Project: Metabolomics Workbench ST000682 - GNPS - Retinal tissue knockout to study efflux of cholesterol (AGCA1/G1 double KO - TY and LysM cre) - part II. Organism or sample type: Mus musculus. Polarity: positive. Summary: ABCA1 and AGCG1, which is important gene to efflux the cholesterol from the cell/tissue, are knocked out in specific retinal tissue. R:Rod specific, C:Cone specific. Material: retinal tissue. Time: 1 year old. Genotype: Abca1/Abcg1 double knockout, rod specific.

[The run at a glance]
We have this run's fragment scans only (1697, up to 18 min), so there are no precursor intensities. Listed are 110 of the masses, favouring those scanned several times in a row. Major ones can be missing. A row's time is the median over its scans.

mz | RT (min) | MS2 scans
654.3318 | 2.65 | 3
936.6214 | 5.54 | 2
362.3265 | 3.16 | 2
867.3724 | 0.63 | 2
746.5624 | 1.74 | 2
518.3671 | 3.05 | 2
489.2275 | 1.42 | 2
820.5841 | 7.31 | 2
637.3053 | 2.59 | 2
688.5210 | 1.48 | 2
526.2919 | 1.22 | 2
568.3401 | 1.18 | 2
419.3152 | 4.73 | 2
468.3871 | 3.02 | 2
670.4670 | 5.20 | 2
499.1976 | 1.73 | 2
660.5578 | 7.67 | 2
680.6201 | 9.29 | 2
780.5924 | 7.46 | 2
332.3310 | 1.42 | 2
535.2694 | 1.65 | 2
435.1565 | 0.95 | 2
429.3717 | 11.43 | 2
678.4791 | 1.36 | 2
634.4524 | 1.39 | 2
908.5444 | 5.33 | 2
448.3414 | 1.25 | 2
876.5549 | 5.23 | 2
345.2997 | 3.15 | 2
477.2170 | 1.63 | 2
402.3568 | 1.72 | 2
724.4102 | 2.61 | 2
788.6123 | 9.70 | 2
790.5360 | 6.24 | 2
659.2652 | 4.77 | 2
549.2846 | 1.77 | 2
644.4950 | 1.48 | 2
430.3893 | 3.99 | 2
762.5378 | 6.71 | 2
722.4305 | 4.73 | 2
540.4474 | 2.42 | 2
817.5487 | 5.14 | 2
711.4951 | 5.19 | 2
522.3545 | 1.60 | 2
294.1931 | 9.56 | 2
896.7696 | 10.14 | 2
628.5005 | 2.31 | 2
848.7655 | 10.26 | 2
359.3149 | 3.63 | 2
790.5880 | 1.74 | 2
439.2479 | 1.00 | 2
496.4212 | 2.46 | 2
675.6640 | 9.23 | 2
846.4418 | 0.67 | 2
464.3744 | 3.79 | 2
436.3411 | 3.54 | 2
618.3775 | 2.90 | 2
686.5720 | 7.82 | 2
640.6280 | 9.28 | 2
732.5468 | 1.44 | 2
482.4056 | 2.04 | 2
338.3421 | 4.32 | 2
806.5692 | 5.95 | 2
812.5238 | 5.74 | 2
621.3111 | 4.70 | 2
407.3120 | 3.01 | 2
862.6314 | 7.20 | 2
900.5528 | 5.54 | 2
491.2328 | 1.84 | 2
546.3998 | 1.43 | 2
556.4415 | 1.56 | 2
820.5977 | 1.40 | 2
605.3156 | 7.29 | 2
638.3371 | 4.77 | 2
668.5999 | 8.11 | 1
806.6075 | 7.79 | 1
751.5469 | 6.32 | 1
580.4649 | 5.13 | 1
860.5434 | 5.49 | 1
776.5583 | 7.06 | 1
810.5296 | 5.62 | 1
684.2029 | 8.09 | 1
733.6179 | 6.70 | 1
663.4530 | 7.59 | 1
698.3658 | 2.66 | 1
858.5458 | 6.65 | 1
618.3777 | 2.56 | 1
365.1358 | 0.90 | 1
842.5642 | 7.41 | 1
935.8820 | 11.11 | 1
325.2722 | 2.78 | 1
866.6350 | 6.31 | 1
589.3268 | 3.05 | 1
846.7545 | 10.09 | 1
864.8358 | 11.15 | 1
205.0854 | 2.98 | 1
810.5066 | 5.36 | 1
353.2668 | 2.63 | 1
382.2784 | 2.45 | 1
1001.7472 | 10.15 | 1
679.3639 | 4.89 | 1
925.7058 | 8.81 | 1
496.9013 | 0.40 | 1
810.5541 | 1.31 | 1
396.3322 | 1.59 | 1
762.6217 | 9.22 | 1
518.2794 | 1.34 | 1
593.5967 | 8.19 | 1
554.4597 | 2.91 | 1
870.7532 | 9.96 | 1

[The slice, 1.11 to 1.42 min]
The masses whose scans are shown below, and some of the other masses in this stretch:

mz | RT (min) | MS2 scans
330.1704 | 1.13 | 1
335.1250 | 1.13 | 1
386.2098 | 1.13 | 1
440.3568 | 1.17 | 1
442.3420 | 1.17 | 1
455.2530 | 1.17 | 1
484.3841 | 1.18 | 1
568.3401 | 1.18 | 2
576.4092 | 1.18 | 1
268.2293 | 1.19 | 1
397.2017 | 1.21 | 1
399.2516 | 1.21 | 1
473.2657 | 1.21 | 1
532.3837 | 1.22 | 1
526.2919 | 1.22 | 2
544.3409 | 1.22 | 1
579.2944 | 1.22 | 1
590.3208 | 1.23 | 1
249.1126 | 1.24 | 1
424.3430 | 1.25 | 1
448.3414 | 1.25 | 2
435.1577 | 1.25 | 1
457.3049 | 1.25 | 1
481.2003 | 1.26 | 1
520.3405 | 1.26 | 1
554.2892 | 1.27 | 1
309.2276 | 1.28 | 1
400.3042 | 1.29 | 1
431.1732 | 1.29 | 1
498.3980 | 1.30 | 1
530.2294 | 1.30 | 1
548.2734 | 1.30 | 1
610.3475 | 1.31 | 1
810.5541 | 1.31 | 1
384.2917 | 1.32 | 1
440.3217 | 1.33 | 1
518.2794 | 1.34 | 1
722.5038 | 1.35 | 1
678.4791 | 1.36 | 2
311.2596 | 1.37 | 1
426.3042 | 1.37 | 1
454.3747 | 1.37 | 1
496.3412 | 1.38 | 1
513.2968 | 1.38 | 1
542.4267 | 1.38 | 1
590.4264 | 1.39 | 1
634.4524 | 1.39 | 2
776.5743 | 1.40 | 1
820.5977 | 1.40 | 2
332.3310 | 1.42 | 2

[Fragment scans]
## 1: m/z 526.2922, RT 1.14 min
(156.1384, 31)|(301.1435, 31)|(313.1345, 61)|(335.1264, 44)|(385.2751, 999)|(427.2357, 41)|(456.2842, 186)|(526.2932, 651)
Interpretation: LPE 22:6, C27H44NO7P, [M+H]+; lysophosphatidylethanolamine by its class-specific fragments.
Fragment ions:
  335.1264: C14H24O7P+
  385.2751: C25H37O3+
  456.2842: C24H43NO5P+ (C3H2O2 lost)
  526.2932: C27H45NO7P+ (precursor)

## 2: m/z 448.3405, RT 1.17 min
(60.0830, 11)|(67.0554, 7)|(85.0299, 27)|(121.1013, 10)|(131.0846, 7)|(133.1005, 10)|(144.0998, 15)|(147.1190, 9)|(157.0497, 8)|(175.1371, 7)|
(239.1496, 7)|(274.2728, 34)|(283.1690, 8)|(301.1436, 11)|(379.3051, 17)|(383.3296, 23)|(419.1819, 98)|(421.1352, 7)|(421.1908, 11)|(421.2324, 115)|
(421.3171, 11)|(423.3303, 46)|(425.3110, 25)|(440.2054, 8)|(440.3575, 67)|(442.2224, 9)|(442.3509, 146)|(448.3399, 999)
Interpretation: Low-mass fragments fit 133.1005 C10H13+, 121.1013 C9H13+. Formula: undetermined. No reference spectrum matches.

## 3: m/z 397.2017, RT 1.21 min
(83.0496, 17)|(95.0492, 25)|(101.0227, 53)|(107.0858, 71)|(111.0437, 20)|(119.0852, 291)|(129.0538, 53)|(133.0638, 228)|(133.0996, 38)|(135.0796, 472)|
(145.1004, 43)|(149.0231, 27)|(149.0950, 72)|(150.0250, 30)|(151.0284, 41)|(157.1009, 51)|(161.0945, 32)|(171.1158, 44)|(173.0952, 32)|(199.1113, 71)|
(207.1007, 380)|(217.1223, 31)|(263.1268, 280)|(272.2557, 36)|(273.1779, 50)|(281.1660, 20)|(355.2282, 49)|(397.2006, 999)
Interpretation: Tentative composition C24H29O5+. (p = 0.58).
Possible structures for C24H30O6 [M+H-H2O]+ (probability):
  Dimethyldibenzylidene sorbitol, Cc1ccc(C2OC3COC(c4ccc(C)c(C)c4)OC3C(C(O)CO)O2)cc1C 10%
  Cc1cc(C)cc(C2OC3COC(c4cc(C)cc(C)c4)OC3C(C(O)CO)O2)c1 3%
  other 87%
Fragment ions:
  95.0492: C6H7O+
  101.0227: C4H5O3+
  107.0858: C8H11+
  111.0437: C6H7O2+
  119.0852: C9H11+
  129.0538: C6H9O3+
  133.0638: C9H9O+
  135.0796: C9H11O+
  145.1004: C11H13+
  149.0231: C8H5O3+
  149.0950: C10H13O+
  157.1009: C12H13+
  171.1158: C13H15+
  173.0952: C12H13O+
  199.1113: C14H15O+
  207.1007: C12H15O3+
  217.1223: C14H17O2+
  263.1268: C15H19O4+
  397.2006: C24H29O5+ (precursor)

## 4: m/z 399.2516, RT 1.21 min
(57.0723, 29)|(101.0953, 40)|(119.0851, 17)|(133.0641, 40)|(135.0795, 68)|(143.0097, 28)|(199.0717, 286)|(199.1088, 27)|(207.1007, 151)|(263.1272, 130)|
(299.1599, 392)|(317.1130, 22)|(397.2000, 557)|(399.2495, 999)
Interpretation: Tentative composition C18H40O7P+. (p = 0.86). Likely class: Organic phosphoric acids and derivatives. A better scan would help confirm this.
Fragment ions:
  101.0953: C6H13O+
  133.0641: C9H9O+
  135.0795: C9H11O+
  143.0097: C2H8O5P+
  199.0717: C6H16O5P+
  199.1088: C7H20O4P+
  207.1007: C12H15O3+
  299.1599: C12H28O6P+
  399.2495: C18H40O7P+ (precursor)

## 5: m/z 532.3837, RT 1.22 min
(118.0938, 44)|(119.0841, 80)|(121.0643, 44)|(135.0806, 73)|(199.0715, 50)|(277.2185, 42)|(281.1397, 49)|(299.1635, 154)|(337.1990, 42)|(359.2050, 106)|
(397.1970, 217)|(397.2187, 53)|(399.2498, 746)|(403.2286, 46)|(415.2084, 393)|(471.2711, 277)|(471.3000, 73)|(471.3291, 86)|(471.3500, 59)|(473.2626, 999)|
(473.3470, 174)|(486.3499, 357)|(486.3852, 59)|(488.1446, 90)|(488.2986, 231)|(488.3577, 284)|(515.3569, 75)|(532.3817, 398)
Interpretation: Tentative composition C28H54NO8+. Some main peaks are unassigned, so the spectrum may be mixed.

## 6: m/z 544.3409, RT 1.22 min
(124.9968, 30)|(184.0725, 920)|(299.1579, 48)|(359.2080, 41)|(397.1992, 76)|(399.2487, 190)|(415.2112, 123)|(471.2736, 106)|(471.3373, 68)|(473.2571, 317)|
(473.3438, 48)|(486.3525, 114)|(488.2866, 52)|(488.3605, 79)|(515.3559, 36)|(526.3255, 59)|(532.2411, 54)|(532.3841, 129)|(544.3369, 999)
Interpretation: Ion C28H51NO7P+, likely [M+H]+ of C28H50NO7P; structure open. (p = 0.92). Likely class: Glycerophospholipids.
Fragment ions:
  184.0725: C5H15NO4P+
  399.2487: C18H40O7P+
  415.2112: C20H34NO6P+•
  471.2736: C24H42NO6P+•
  526.3255: C28H49NO6P+ (H2O lost)
  544.3369: C28H51NO7P+ (precursor)

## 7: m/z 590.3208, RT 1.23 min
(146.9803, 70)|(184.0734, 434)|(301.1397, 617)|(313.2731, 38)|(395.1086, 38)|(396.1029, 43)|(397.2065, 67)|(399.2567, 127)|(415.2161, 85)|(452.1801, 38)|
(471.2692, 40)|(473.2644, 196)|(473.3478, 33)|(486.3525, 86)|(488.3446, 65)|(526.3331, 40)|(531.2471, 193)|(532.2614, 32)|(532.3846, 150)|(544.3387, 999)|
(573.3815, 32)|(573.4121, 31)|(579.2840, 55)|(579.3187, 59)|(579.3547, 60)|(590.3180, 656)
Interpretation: Tentative composition C30H50NNaO7P+. A better scan would help confirm this. (p = 0.80).
Fragment ions:
  486.3525: C28H49NNaO4+
  531.2471: C27H41NaO7P+ (C3H9N lost)
  590.3180: C30H50NNaO7P+ (precursor)

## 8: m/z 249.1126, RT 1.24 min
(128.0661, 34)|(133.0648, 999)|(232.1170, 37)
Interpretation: The ion is C14H17O4+. (p = 1.00).
Fragment ions:
  133.0648: C9H9O+

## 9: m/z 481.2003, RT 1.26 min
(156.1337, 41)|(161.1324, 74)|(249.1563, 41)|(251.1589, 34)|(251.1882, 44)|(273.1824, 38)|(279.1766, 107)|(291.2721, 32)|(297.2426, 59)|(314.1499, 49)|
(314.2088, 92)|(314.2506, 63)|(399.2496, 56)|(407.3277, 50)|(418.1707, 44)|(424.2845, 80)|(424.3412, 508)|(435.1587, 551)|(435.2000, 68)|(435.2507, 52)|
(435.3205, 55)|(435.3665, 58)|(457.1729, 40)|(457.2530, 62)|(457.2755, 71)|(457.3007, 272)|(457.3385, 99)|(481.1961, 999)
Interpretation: Losses from the precursor: C2H6O to 435.1587. Low-mass fragments fit 161.1324 C12H17+. Formula: undetermined. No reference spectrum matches.

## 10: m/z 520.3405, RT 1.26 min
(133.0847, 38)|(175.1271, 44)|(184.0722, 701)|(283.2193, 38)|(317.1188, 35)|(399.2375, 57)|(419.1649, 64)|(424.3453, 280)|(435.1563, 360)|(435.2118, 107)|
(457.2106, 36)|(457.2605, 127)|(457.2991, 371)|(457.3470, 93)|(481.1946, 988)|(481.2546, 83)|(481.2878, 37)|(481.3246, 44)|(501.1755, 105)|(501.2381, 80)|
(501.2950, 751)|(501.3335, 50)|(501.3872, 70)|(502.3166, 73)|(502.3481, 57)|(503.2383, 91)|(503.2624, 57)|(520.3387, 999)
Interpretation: Tentative composition C26H51NO7P+.

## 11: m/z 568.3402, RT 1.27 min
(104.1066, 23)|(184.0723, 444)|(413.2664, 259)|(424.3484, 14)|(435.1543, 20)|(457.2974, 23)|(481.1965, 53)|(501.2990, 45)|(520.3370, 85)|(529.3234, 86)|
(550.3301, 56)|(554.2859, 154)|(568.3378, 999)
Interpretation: Fragments are those of a lysophosphatidylcholine. Mass fits LPC 22:6, C30H50NO7P, as [M+H]+.
Fragment ions:
  104.1066: C5H14NO+
  184.0723: C5H15NO4P+
  501.2990: C26H46O7P+ (C4H5N lost)
  550.3301: C30H49NO6P+ (H2O lost)
  568.3378: C30H51NO7P+ (precursor)

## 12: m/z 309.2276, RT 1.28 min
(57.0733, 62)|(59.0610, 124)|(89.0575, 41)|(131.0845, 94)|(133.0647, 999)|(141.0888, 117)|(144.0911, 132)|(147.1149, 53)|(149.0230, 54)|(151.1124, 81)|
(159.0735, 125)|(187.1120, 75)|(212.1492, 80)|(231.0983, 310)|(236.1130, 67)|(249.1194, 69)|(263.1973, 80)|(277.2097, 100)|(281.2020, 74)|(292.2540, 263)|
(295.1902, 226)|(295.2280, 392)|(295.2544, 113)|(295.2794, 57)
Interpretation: Low-mass fragments fit 59.0610 C2H7N2+. Formula: undetermined. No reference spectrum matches.

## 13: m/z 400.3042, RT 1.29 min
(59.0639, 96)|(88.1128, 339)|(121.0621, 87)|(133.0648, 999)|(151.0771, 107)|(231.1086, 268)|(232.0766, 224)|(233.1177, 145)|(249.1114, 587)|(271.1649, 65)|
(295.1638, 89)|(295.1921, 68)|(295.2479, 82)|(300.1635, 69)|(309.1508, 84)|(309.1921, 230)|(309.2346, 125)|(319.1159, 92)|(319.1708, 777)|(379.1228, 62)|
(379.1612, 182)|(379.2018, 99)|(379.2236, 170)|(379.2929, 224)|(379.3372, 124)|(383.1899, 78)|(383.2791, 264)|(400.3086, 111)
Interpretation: Losses from the precursor: NH3 to 383.2791. Low-mass fragments fit 88.1128 C5H14N+. Formula: undetermined. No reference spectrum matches.

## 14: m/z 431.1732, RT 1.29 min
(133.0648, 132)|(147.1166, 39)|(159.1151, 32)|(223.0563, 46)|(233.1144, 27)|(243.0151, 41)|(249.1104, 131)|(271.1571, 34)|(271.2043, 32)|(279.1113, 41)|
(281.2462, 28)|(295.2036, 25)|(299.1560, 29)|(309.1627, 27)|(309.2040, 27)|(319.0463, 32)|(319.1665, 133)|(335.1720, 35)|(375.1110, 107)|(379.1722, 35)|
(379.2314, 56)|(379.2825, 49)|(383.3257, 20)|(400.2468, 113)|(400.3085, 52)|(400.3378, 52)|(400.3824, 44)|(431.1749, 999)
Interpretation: Losses from the precursor: C4H8 to 375.1110. Low-mass fragments fit 147.1166 C11H15+. Formula: undetermined. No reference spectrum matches.

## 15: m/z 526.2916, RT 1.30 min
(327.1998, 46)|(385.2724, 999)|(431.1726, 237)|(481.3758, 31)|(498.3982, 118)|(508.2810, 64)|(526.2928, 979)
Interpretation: LPE 22:6, C27H44NO7P, [M+H]+; lysophosphatidylethanolamine by its class-specific fragments. The chain is known only by its carbons and double bonds.
Fragment ions:
  385.2724: C25H37O3+
  508.2810: C27H43NO6P+ (H2O lost)
  526.2928: C27H45NO7P+ (precursor)

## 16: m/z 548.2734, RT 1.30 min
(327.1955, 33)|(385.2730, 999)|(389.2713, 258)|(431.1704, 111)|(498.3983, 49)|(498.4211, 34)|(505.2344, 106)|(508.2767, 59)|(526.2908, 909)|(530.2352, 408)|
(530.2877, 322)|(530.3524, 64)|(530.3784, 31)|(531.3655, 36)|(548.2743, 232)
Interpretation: Comes out with scan 1, and the two masses fit one molecule, C27H44NO7P, as [M+H]+ there and [M+Na]+ here. So this ion is probably C27H44NNaO7P+.

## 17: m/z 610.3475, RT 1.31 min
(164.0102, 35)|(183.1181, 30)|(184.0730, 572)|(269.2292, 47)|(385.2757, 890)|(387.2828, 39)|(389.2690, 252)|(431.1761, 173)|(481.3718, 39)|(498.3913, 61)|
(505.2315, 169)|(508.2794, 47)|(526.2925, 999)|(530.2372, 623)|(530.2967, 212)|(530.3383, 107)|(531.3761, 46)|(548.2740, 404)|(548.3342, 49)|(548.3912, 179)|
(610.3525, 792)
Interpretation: Lipid: PC 24:6 (C32H52NO8P, [M+H]+). Sum composition; the individual chains are not resolved.
Fragment ions:
  184.0730: C5H15NO4P+
  385.2757: C25H37O3+
  389.2690: C24H37O4+
  508.2794: C27H43NO6P+
  526.2925: C27H45NO7P+ (C5H8O lost)
  530.2967: C27H47O8P+•
  530.3383: C31H49NO4P+ (CH4O4 lost)
  548.2740: C29H43NO7P+
  610.3525: C32H53NO8P+ (precursor)

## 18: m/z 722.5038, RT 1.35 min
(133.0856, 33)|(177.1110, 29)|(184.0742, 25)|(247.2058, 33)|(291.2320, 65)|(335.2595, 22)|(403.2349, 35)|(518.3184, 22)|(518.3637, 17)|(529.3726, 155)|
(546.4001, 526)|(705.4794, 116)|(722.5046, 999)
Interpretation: Tentative composition C37H72NO12+. (p = 0.78).
Fragment ions:
  133.0856: C6H13O3+
  177.1110: C8H17O4+
  247.2058: C17H27O+
  291.2320: C19H31O2+
  335.2595: C21H35O3+
  518.3184: C22H48NO12+
  529.3726: C29H53O8+
  546.4001: C29H56NO8+
  705.4794: C37H69O12+ (NH3 lost)
  722.5046: C37H72NO12+ (precursor)

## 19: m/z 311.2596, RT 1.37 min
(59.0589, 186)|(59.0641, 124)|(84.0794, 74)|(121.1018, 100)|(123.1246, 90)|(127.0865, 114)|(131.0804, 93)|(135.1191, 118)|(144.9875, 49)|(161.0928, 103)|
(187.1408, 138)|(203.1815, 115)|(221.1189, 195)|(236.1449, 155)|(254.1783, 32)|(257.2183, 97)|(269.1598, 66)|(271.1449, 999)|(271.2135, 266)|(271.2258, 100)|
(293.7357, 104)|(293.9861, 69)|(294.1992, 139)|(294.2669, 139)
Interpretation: Tentative composition C19H35O3+. A better scan would help confirm this. Some main peaks are unassigned, so the spectrum may be mixed.

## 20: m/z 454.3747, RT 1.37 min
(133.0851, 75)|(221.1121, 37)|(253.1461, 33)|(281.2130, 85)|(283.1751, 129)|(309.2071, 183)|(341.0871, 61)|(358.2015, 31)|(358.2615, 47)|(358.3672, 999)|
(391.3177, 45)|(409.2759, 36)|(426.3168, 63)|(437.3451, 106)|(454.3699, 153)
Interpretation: Formula: undetermined. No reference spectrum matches.

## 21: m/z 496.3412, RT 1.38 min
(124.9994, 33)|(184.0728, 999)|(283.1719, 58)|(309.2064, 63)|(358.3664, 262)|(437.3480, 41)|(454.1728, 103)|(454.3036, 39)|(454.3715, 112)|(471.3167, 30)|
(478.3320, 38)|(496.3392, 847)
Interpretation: The ion is C24H51NO7P+. (p = 0.96). Likely class: Glycerophospholipids.
Fragment ions:
  184.0728: C5H15NO4P+
  358.3664: C22H48NO2+
  496.3392: C24H51NO7P+ (precursor)

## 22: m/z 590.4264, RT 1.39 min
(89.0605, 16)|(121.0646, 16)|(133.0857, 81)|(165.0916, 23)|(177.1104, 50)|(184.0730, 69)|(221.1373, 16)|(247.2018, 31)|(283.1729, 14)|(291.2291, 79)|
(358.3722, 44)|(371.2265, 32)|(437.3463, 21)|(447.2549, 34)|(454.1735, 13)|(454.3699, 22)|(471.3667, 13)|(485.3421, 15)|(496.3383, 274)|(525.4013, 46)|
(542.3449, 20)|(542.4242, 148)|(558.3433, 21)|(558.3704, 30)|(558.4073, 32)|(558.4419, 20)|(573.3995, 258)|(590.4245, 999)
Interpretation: Tentative composition C31H60NO9+. (p = 0.56).
Possible structures for C31H56O9 [M+NH4]+ (probability):
  CCCCCCCCCc1ccc(OCCOCCOCCOCCOCCOCCOCCOCCO)cc1 39%
  other 61%
Fragment ions:
  121.0646: C8H9O+
  165.0916: C10H13O2+
  371.2265: C16H35O9+
  437.3463: C23H49O7+
  454.3699: C30H48NO2+
  471.3667: C27H51O6+
  496.3383: C28H48O7+•
  525.4013: C27H57O9+ (C4H3N lost)
  573.3995: C31H57O9+ (NH3 lost)
  590.4245: C31H60NO9+ (precursor)

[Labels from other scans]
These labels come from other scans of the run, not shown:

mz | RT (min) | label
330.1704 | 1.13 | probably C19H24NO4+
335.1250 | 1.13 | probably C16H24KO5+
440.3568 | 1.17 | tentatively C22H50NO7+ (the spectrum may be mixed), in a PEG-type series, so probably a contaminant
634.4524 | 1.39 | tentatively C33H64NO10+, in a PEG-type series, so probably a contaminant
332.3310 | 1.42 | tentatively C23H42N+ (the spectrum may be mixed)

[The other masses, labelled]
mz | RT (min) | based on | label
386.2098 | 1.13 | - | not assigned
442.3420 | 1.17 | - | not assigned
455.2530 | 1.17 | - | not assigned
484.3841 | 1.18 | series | likely an ethoxylated polymer, in a series with steps of C2H4O
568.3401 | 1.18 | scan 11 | LPC 22:6, C30H50NO7P [M+H]+
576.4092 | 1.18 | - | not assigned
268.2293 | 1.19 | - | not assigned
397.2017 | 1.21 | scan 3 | tentatively C24H29O5+
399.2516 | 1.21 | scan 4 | tentatively C18H40O7P+
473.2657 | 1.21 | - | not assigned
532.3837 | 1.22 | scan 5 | tentatively C28H54NO8+ (the spectrum may be mixed)
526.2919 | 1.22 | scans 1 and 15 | LPE 22:6, C27H44NO7P [M+H]+
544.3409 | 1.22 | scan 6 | probably C28H50NO7P [M+H]+
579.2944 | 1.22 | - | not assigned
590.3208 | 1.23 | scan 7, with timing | probably [M+Na]+ of the molecule that gives 568.3401 (LPC 22:6)
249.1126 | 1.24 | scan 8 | C14H17O4+
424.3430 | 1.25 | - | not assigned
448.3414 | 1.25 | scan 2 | not assigned
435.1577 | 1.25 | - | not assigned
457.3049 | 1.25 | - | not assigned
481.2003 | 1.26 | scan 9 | not assigned
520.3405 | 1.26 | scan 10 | tentatively C26H51NO7P+
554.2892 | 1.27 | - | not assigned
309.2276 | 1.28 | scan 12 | not assigned
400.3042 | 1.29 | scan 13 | not assigned
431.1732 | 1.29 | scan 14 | not assigned
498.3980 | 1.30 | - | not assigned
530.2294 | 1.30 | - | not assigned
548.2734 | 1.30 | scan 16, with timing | probably [M+Na]+ of the molecule that gives 526.2919 (LPE 22:6)
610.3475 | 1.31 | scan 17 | PC 24:6, C32H52NO8P [M+H]+
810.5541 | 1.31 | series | likely an ethoxylated polymer, in a series with steps of C2H4O
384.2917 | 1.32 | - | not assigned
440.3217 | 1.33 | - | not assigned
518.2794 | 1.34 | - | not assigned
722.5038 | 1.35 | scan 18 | tentatively C37H72NO12+, in a PEG-type series, so probably a contaminant
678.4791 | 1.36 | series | likely an ethoxylated polymer, in a series with steps of C2H4O
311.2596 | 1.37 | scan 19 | tentatively C19H35O3+ (the spectrum may be mixed)
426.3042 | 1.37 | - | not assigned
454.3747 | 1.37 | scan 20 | not assigned
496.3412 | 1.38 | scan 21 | C24H51NO7P+
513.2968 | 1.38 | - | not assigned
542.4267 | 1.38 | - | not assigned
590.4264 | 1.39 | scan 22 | tentatively C31H60NO9+, in a PEG-type series, so probably a contaminant
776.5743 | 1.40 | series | likely an ethoxylated polymer, in a series with steps of C2H4O
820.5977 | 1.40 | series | likely an ethoxylated polymer, in a series with steps of C2H4O

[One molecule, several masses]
- At 1.18 min, 2 masses probably come from one molecule, LPC 22:6 (C30H50NO7P): 568.3401 [M+H]+ and 590.3208 [M+Na]+.
- At 1.22 min, 2 masses probably come from one molecule, LPE 22:6 (C27H44NO7P): 526.2919 [M+H]+ and 548.2734 [M+Na]+.